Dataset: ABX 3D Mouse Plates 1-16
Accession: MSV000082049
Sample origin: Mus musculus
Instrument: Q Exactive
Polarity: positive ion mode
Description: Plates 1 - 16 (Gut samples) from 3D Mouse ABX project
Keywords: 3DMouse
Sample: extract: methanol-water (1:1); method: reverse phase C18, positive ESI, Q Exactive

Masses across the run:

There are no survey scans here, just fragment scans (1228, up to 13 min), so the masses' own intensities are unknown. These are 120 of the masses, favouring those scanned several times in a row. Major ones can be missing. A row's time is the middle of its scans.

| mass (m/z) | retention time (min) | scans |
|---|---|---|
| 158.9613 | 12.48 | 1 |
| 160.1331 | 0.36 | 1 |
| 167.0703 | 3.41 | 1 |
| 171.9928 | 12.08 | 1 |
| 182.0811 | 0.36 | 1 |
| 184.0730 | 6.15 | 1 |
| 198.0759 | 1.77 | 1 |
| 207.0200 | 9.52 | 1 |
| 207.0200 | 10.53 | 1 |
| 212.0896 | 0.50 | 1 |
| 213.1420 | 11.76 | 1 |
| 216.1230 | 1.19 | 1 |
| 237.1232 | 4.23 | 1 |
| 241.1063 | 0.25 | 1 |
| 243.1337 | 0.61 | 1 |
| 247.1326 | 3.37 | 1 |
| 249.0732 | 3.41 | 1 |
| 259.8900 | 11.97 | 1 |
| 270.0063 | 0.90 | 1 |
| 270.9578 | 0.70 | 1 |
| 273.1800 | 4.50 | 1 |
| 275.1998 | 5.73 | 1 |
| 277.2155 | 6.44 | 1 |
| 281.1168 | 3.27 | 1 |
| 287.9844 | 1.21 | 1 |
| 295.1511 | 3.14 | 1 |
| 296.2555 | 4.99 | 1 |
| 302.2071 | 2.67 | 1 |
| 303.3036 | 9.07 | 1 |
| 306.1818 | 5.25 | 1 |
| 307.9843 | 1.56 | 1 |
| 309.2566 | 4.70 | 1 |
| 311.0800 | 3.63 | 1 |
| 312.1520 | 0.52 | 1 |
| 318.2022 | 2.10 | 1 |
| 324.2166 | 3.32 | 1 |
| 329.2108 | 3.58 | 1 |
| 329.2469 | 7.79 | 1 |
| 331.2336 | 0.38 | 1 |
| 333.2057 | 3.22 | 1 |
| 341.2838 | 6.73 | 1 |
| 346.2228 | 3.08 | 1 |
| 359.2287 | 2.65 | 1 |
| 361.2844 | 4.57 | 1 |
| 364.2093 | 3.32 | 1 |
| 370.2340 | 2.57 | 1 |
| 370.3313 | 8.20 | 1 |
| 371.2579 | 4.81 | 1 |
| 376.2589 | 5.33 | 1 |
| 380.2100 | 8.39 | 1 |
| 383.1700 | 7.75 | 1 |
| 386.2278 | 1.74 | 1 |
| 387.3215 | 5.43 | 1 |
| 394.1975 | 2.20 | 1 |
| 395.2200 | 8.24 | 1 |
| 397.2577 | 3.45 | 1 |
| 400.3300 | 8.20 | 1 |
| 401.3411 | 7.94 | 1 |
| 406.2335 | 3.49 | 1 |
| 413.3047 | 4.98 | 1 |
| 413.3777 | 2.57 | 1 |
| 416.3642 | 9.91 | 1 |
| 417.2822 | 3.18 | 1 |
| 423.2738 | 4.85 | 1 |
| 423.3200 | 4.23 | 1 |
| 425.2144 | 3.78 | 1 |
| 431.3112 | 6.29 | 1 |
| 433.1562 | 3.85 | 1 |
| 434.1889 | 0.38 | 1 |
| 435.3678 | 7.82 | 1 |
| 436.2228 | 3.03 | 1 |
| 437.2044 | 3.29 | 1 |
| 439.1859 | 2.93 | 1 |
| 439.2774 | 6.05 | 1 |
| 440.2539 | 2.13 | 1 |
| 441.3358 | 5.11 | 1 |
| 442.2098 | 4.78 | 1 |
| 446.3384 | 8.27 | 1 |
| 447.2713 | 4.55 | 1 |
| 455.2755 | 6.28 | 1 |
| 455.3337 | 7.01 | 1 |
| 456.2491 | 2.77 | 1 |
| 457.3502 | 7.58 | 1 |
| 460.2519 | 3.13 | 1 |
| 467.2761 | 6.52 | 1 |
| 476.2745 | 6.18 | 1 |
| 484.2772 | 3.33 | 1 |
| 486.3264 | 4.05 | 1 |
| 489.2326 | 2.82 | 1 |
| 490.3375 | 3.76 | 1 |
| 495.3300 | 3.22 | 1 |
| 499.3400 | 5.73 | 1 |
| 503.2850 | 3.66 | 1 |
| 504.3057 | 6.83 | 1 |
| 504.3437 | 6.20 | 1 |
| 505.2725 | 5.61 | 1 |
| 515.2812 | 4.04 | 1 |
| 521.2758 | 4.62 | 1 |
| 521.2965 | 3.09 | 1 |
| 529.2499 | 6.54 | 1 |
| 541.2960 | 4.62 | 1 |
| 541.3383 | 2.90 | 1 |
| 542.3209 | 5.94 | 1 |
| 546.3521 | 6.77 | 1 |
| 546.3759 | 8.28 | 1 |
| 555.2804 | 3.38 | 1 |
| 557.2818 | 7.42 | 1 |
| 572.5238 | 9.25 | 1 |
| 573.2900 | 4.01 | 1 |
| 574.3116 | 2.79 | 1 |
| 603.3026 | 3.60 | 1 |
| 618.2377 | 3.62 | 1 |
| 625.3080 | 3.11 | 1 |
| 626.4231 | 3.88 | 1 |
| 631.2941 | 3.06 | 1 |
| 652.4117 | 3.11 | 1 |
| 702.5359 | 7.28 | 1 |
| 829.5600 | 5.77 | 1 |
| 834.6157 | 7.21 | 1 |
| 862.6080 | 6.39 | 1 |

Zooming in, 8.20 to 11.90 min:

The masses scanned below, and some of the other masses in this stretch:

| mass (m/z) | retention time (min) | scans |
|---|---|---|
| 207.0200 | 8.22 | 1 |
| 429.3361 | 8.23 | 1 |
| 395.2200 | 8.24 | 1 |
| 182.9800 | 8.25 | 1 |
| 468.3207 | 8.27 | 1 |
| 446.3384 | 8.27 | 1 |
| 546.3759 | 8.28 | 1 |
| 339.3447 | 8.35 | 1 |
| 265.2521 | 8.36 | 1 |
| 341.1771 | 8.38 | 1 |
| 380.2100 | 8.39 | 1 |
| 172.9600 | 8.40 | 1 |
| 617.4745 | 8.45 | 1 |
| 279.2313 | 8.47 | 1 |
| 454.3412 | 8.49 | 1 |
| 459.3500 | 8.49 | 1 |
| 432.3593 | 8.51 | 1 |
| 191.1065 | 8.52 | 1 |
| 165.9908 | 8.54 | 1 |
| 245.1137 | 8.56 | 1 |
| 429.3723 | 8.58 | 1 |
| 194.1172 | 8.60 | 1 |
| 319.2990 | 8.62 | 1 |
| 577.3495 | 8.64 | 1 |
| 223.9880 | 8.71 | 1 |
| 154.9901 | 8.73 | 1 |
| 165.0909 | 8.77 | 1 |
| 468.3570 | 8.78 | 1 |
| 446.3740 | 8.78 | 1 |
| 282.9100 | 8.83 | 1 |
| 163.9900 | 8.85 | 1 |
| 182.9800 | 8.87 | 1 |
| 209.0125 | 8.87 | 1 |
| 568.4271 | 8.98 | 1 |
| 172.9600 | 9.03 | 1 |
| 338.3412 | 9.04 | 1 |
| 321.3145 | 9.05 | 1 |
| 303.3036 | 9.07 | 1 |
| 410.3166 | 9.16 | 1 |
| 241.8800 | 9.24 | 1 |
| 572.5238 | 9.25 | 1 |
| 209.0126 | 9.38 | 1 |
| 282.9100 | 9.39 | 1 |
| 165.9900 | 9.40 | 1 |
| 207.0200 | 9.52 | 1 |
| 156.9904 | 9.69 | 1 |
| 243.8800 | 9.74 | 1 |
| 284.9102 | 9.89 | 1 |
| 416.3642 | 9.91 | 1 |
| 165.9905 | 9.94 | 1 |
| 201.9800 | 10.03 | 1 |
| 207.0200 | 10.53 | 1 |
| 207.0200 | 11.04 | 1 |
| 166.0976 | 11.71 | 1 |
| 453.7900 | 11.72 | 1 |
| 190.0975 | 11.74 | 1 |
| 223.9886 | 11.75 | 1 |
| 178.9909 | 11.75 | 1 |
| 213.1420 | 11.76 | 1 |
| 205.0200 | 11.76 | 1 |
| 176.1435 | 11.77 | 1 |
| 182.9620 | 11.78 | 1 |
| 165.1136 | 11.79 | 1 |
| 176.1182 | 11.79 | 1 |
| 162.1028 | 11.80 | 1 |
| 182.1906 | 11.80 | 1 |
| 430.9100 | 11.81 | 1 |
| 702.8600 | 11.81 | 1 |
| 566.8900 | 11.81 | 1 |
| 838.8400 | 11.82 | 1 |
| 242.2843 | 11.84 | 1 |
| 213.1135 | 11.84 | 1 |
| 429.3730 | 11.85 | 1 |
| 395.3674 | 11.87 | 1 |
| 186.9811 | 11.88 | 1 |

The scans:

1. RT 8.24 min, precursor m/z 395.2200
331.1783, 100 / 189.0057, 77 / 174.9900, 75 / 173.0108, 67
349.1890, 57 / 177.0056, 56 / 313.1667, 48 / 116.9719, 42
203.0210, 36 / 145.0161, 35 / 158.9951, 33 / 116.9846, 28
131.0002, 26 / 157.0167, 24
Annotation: No formula scored well. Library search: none.

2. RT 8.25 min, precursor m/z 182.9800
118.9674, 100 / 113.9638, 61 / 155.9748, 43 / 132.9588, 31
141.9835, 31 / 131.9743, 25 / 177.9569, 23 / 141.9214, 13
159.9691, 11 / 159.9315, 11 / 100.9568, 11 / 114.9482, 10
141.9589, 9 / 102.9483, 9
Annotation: Reads as inorganic or metal-containing ion.

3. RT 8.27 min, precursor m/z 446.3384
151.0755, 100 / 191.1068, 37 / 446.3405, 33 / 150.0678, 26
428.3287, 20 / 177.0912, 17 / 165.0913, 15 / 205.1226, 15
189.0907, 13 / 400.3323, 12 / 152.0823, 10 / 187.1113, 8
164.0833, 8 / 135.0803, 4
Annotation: Losses from the precursor: H2O to 428.3287, CH2O2 to 400.3323. Candidate ion formulas, none certain: C26H44N3O3+ 0.86. If right, neutral C26H43N3O3, [M+H]+. Under C26H44N3O3+: assigned product ions: 428.3287 C26H42N3O2+, 400.3323 C25H42N3O+, 205.1226 C13H17O2+, 191.1068 C12H15O2+, 189.0907 C12H13O2+, 187.1113 C13H15O+, 177.0912 C11H13O2+, 165.0913 C10H13O2+, 152.0823 C7H10N3O+, 151.0755 C9H11O2+, 135.0803 C9H11O+. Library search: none.

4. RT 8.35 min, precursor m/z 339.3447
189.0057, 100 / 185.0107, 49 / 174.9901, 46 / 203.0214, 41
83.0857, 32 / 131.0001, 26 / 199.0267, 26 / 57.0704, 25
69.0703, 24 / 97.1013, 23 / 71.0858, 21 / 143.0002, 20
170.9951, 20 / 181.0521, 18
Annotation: Composition C22H44NO+; not identified further. What was isolated is the M+1 isotope of that ion.

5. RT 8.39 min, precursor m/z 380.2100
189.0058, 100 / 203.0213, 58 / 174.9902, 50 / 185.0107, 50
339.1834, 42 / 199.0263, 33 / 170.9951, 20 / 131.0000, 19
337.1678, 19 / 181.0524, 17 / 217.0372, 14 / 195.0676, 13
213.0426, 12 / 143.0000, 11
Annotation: Reads as metal adduct ion.

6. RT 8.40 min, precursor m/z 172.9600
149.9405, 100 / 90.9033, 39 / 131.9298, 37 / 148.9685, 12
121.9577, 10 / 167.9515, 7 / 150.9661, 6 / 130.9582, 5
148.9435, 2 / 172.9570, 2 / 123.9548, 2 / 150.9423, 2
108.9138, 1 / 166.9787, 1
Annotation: Reads as inorganic or metal-containing ion.

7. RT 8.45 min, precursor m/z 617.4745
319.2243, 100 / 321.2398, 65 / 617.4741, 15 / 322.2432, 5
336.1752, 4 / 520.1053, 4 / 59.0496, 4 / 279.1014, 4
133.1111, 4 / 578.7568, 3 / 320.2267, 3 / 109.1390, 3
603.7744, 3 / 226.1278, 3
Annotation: C36H66NaO6+; most likely C36H66O6 as [M+Na]+. No structure assigned.
Fragment ions:
617.4741 C36H66NaO6+ precursor
321.2398 C18H34NaO3+
319.2243 C18H32NaO3+

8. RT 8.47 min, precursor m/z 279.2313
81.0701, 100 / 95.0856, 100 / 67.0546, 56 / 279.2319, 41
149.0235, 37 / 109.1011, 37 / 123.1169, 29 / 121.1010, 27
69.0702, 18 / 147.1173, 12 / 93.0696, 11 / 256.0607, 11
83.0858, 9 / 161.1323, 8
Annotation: Composition C18H31O2+; not identified further. Likely class: Fatty Acyls.
Fragment ions:
279.2319 C18H31O2+ precursor
161.1323 C12H17+
147.1173 C11H15+
123.1169 C9H15+
121.1010 C9H13+
109.1011 C8H13+
95.0856 C7H11+
93.0696 C7H9+
83.0858 C6H11+
81.0701 C6H9+
69.0702 C5H9+
67.0546 C5H7+

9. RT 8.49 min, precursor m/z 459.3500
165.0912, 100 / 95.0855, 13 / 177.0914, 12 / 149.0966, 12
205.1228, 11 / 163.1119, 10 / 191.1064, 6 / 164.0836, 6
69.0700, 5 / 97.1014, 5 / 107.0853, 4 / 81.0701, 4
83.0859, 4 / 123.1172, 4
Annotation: Candidate ion formulas, none certain: C26H51O4S+ 0.55. If right, neutral C26H50O4S, [M+H]+. Under C26H51O4S+: assigned product ions: 205.1228 C13H17O2+, 191.1064 C12H15O2+, 177.0914 C11H13O2+, 165.0912 C10H13O2+, 163.1119 C11H15O+, 149.0966 C10H13O+, 123.1172 C9H15+, 107.0853 C8H11+, 97.1014 C7H13+, 95.0855 C7H11+, 83.0859 C6H11+, 81.0701 C6H9+, 69.0700 C5H9+. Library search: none.

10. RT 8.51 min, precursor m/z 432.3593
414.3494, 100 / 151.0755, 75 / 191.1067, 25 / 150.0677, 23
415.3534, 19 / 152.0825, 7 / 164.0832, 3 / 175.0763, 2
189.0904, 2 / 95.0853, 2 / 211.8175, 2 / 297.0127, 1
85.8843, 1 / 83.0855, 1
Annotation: Losses from the precursor: H2O to 414.3494. Candidate ion formulas, none certain: C26H46N3O2+ 0.71. If right, neutral C26H45N3O2, [M+H]+. Under C26H46N3O2+: fragments: 414.3494 C26H44N3O+, 191.1067 C12H15O2+, 152.0825 C7H10N3O+, 151.0755 C9H11O2+. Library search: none.

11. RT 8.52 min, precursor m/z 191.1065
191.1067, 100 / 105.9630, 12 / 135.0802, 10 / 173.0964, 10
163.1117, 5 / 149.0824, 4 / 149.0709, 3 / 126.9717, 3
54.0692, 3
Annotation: Composition C12H15O2+; not identified further.
Chance of each structure for C12H14O2 [M+H]+:
O=CC1=CC2CCCC2C2CC12C=O, p=17%
2-cyclohexa-1,5-dien-1-ylcyclohexa-1,3-diene-1,4-diol, OC1=CC(C2=CCCC=C2)=C(O)CC1, p=8%
8-hydroxy-4,5-dimethyl-3,4-dihydro-2H-naphthalen-1-one, Cc1ccc(O)c2c1C(C)CCC2=O, p=7%
something else, p=68%
Fragment ions:
191.1067 C12H15O2+ precursor
173.0964 C12H13O+ loss of H2O
163.1117 C11H15O+ loss of CO
135.0802 C9H11O+ loss of C3H4O

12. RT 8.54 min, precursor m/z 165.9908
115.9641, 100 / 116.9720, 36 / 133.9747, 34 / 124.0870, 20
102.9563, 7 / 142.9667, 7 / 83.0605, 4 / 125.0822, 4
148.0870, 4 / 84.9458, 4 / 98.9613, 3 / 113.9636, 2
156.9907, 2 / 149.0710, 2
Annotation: Reads as inorganic or metal-containing ion.

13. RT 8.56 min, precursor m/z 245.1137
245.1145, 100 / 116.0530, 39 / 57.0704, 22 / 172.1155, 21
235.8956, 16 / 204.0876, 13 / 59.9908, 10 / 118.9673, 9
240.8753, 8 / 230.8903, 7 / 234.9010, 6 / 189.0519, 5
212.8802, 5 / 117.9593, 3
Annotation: Ion formula probably C11H21N2S2+.
Fragment ions:
245.1145 C11H21N2S2+ precursor
204.0876 C9H18NS2+ loss of C2H3N
189.0519 C7H13N2S2+ loss of C4H8
172.1155 C9H18NS+ loss of C2H3NS
116.0530 C5H10NS+
59.9908 CH2NS+
57.0704 C4H9+

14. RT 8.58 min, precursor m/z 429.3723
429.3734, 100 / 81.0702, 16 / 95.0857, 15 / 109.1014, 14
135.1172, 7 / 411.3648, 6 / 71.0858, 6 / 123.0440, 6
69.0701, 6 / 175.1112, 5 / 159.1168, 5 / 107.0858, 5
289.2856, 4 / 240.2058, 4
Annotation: Composition C29H49O2+; not identified further. Likely class: Steroids and steroid derivatives.
Fragment ions:
429.3734 C29H49O2+ precursor
175.1112 C12H15O+
159.1168 C12H15+
135.1172 C10H15+
123.0440 C7H7O2+
109.1014 C8H13+
107.0858 C8H11+
95.0857 C7H11+
81.0702 C6H9+
71.0858 C5H11+
69.0701 C5H9+

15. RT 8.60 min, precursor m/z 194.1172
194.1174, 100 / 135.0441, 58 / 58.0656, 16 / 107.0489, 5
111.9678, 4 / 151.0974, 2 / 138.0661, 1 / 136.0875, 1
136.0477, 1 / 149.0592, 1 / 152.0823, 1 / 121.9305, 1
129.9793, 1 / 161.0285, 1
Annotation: [M]+ of C11H16NO2; best candidate, uncertain: (4-carboxyphenyl)methyl-trimethylazanium, C[N+](C)(C)Cc1ccc(C(=O)O)cc1.
Chance of each structure for C11H16NO2 [M]+:
(4-carboxyphenyl)methyl-trimethylazanium, C[N+](C)(C)Cc1ccc(C(=O)O)cc1, p=58%
(3-carboxyphenyl)methyl-trimethylazanium, C[N+](C)(C)Cc1cccc(C(=O)O)c1, p=6%
something else, p=36%
Fragment ions:
194.1174 C11H16NO2+ precursor
135.0441 C8H7O2+ loss of C3H9N
107.0489 C7H7O+ loss of C4H9NO
58.0656 C3H8N+

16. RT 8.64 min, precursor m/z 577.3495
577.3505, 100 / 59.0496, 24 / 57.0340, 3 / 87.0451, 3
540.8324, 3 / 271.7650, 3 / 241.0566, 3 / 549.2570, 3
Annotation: Low-mass fragments fit 59.0496 C3H7O+, 57.0340 C3H5O+. Candidate ion formulas, none certain: C29H54O9P+ 0.15. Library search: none.

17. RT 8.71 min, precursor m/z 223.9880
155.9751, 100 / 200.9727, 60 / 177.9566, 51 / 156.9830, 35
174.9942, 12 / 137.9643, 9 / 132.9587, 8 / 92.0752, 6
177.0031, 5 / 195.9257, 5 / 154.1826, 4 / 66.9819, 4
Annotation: Reads as inorganic or metal-containing ion.

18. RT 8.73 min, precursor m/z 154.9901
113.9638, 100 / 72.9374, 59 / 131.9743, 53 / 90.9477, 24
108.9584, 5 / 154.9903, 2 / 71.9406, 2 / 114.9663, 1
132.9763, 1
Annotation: Reads as inorganic or metal-containing ion.

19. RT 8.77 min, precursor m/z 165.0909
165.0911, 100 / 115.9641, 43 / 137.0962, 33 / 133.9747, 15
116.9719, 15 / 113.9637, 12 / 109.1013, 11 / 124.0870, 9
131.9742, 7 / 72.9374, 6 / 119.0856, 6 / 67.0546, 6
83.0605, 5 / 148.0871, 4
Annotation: Ion formula probably C10H13O2+.

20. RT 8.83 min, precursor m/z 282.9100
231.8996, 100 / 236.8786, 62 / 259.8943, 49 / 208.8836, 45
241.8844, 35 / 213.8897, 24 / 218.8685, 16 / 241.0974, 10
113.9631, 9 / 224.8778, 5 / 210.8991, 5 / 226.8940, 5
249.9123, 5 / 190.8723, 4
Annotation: Reads as inorganic or metal-containing ion.

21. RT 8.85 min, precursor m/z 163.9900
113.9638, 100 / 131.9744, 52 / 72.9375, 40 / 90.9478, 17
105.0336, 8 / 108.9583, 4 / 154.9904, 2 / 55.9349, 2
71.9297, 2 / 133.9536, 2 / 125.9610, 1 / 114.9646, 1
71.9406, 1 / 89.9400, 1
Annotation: Reads as inorganic or metal-containing ion.

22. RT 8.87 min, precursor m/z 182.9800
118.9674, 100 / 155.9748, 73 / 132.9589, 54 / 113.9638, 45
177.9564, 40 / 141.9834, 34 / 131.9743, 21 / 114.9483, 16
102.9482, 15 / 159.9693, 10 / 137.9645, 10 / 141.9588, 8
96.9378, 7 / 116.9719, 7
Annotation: Reads as inorganic or metal-containing ion.

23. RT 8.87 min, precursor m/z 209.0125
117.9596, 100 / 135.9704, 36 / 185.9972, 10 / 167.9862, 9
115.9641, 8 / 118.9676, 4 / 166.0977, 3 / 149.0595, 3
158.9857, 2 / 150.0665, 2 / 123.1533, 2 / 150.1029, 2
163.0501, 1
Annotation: Reads as inorganic or metal-containing ion.

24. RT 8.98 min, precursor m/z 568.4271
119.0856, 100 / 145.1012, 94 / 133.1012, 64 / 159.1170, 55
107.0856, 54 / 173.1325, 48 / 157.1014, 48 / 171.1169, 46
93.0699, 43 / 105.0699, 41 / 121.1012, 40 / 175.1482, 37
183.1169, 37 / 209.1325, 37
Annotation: Low-mass fragments fit 173.1325 C13H17+, 171.1169 C13H15+, 159.1170 C12H15+, 157.1014 C12H13+, 145.1012 C11H13+, 133.1012 C10H13+, 121.1012 C9H13+, 119.0856 C9H11+, 107.0856 C8H11+, 105.0699 C8H9+, 93.0699 C7H9+. Candidate ion formulas, none certain: C36H59NO2P+ 0.12. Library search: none.

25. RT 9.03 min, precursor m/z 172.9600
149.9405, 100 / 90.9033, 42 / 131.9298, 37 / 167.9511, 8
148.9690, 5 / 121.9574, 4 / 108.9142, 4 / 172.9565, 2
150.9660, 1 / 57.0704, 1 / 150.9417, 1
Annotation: Reads as inorganic or metal-containing ion.

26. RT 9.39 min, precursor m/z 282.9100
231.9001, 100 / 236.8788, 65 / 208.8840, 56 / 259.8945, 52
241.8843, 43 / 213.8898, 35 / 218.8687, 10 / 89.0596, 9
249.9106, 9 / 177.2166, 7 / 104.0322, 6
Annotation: Reads as inorganic or metal-containing ion.

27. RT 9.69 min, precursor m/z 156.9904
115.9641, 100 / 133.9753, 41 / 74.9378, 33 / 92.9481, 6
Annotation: Reads as inorganic or metal-containing ion.

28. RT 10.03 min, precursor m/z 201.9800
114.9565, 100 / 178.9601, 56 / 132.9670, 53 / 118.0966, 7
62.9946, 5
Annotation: Reads as inorganic or metal-containing ion.

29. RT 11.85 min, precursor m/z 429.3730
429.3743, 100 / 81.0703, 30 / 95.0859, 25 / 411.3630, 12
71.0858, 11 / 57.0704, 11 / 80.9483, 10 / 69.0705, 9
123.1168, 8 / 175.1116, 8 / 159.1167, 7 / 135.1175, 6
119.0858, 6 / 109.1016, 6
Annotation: Composition C29H49O2+; not identified further.
Fragment ions:
429.3743 C29H49O2+ precursor
411.3630 C29H47O+ loss of H2O
175.1116 C12H15O+
159.1167 C12H15+
135.1175 C10H15+
123.1168 C9H15+
119.0858 C9H11+
109.1016 C8H13+
95.0859 C7H11+
81.0703 C6H9+
71.0858 C5H11+
69.0705 C5H9+
57.0704 C4H9+

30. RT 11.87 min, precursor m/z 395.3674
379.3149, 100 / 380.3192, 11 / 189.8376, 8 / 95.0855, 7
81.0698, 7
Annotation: Low-mass fragments fit 95.0855 C7H11+, 81.0698 C6H9+. No formula scored well. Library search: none.

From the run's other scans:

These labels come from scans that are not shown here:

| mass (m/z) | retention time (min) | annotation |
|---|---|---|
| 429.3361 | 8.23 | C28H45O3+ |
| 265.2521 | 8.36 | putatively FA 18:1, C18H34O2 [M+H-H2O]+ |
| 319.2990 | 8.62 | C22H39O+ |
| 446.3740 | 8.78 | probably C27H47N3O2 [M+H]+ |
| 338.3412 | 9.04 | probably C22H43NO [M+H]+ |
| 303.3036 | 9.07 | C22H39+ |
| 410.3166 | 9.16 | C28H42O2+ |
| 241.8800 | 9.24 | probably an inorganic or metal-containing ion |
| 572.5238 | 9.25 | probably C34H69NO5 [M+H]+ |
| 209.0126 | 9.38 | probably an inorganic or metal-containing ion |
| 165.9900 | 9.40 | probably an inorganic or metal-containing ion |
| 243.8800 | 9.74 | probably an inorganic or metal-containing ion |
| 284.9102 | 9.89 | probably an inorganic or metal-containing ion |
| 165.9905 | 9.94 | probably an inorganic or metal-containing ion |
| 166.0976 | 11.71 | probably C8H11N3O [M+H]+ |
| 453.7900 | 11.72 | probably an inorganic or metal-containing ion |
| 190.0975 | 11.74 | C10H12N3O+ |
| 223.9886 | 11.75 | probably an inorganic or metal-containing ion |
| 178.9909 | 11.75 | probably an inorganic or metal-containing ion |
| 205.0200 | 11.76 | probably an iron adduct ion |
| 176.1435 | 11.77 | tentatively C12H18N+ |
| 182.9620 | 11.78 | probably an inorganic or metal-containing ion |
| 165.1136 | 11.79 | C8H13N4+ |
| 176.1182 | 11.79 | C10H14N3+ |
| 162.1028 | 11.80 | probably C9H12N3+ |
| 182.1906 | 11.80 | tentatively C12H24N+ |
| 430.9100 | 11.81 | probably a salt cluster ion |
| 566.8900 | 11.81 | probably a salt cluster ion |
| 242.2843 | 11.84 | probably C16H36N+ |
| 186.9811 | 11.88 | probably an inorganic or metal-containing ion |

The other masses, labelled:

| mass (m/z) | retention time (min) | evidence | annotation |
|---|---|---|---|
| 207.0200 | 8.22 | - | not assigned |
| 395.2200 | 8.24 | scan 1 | not assigned |
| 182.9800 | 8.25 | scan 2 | probably an inorganic or metal-containing ion |
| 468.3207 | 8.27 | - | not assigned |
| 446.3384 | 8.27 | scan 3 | not assigned |
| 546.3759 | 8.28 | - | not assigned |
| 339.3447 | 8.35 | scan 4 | perhaps an isotope peak of C22H44NO+ |
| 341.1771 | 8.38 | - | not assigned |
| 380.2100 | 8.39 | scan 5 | probably a metal adduct ion |
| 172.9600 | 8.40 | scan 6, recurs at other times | probably an inorganic or metal-containing ion (perhaps background, or a peak's tail) |
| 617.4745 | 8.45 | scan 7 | probably C36H66O6 [M+Na]+ |
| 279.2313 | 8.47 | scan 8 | C18H31O2+ |
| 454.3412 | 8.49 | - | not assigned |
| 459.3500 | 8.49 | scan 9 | not assigned |
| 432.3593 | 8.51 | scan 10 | not assigned |
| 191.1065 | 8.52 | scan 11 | C12H15O2+ |
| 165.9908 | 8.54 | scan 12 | probably an inorganic or metal-containing ion |
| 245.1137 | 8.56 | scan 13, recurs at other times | tentatively C11H21N2S2+ (perhaps background, or a peak's tail) |
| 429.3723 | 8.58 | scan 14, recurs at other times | C29H49O2+ (perhaps background, or a peak's tail) |
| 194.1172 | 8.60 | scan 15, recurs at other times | tentatively (4-carboxyphenyl)methyl-trimethylazanium, C11H16NO2 [M]+, usually a lab contaminant (perhaps background, or a peak's tail) |
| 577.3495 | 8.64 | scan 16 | not assigned |
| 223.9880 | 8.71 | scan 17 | probably an inorganic or metal-containing ion |
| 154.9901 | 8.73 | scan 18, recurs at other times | probably an inorganic or metal-containing ion (perhaps background, or a peak's tail) |
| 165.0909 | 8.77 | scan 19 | tentatively C10H13O2+ |
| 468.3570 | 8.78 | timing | probably [M+Na]+ of the molecule that gives 446.3740 (C27H47N3O2) |
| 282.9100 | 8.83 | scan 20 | probably an inorganic or metal-containing ion |
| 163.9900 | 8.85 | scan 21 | probably an inorganic or metal-containing ion |
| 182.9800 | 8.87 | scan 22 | probably an inorganic or metal-containing ion |
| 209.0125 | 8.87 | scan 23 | probably an inorganic or metal-containing ion |
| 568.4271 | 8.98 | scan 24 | not assigned |
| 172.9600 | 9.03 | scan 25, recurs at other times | probably an inorganic or metal-containing ion (perhaps background, or a peak's tail) |
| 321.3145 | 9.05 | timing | probably [M+H-NH3]+ of the molecule that gives 338.3412 (C22H43NO) |
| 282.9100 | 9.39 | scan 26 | probably an inorganic or metal-containing ion |
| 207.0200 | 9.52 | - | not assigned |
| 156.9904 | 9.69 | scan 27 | probably an inorganic or metal-containing ion |
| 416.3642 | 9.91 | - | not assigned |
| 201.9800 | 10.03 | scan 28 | probably an inorganic or metal-containing ion |
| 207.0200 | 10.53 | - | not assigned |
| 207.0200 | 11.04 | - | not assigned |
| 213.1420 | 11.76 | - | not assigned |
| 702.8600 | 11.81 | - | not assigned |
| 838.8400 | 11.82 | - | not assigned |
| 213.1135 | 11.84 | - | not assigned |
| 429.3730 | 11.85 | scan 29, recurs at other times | C29H49O2+ (perhaps background, or a peak's tail) |
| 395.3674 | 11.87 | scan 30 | not assigned |

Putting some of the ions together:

- At 8.78 min, 2 masses probably come from one molecule, C27H47N3O2: 446.3740 [M+H]+ and 468.3570 [M+Na]+.
- At 9.04 min, 2 masses probably come from one molecule, C22H43NO: 338.3412 [M+H]+ and 321.3145 [M+H-NH3]+.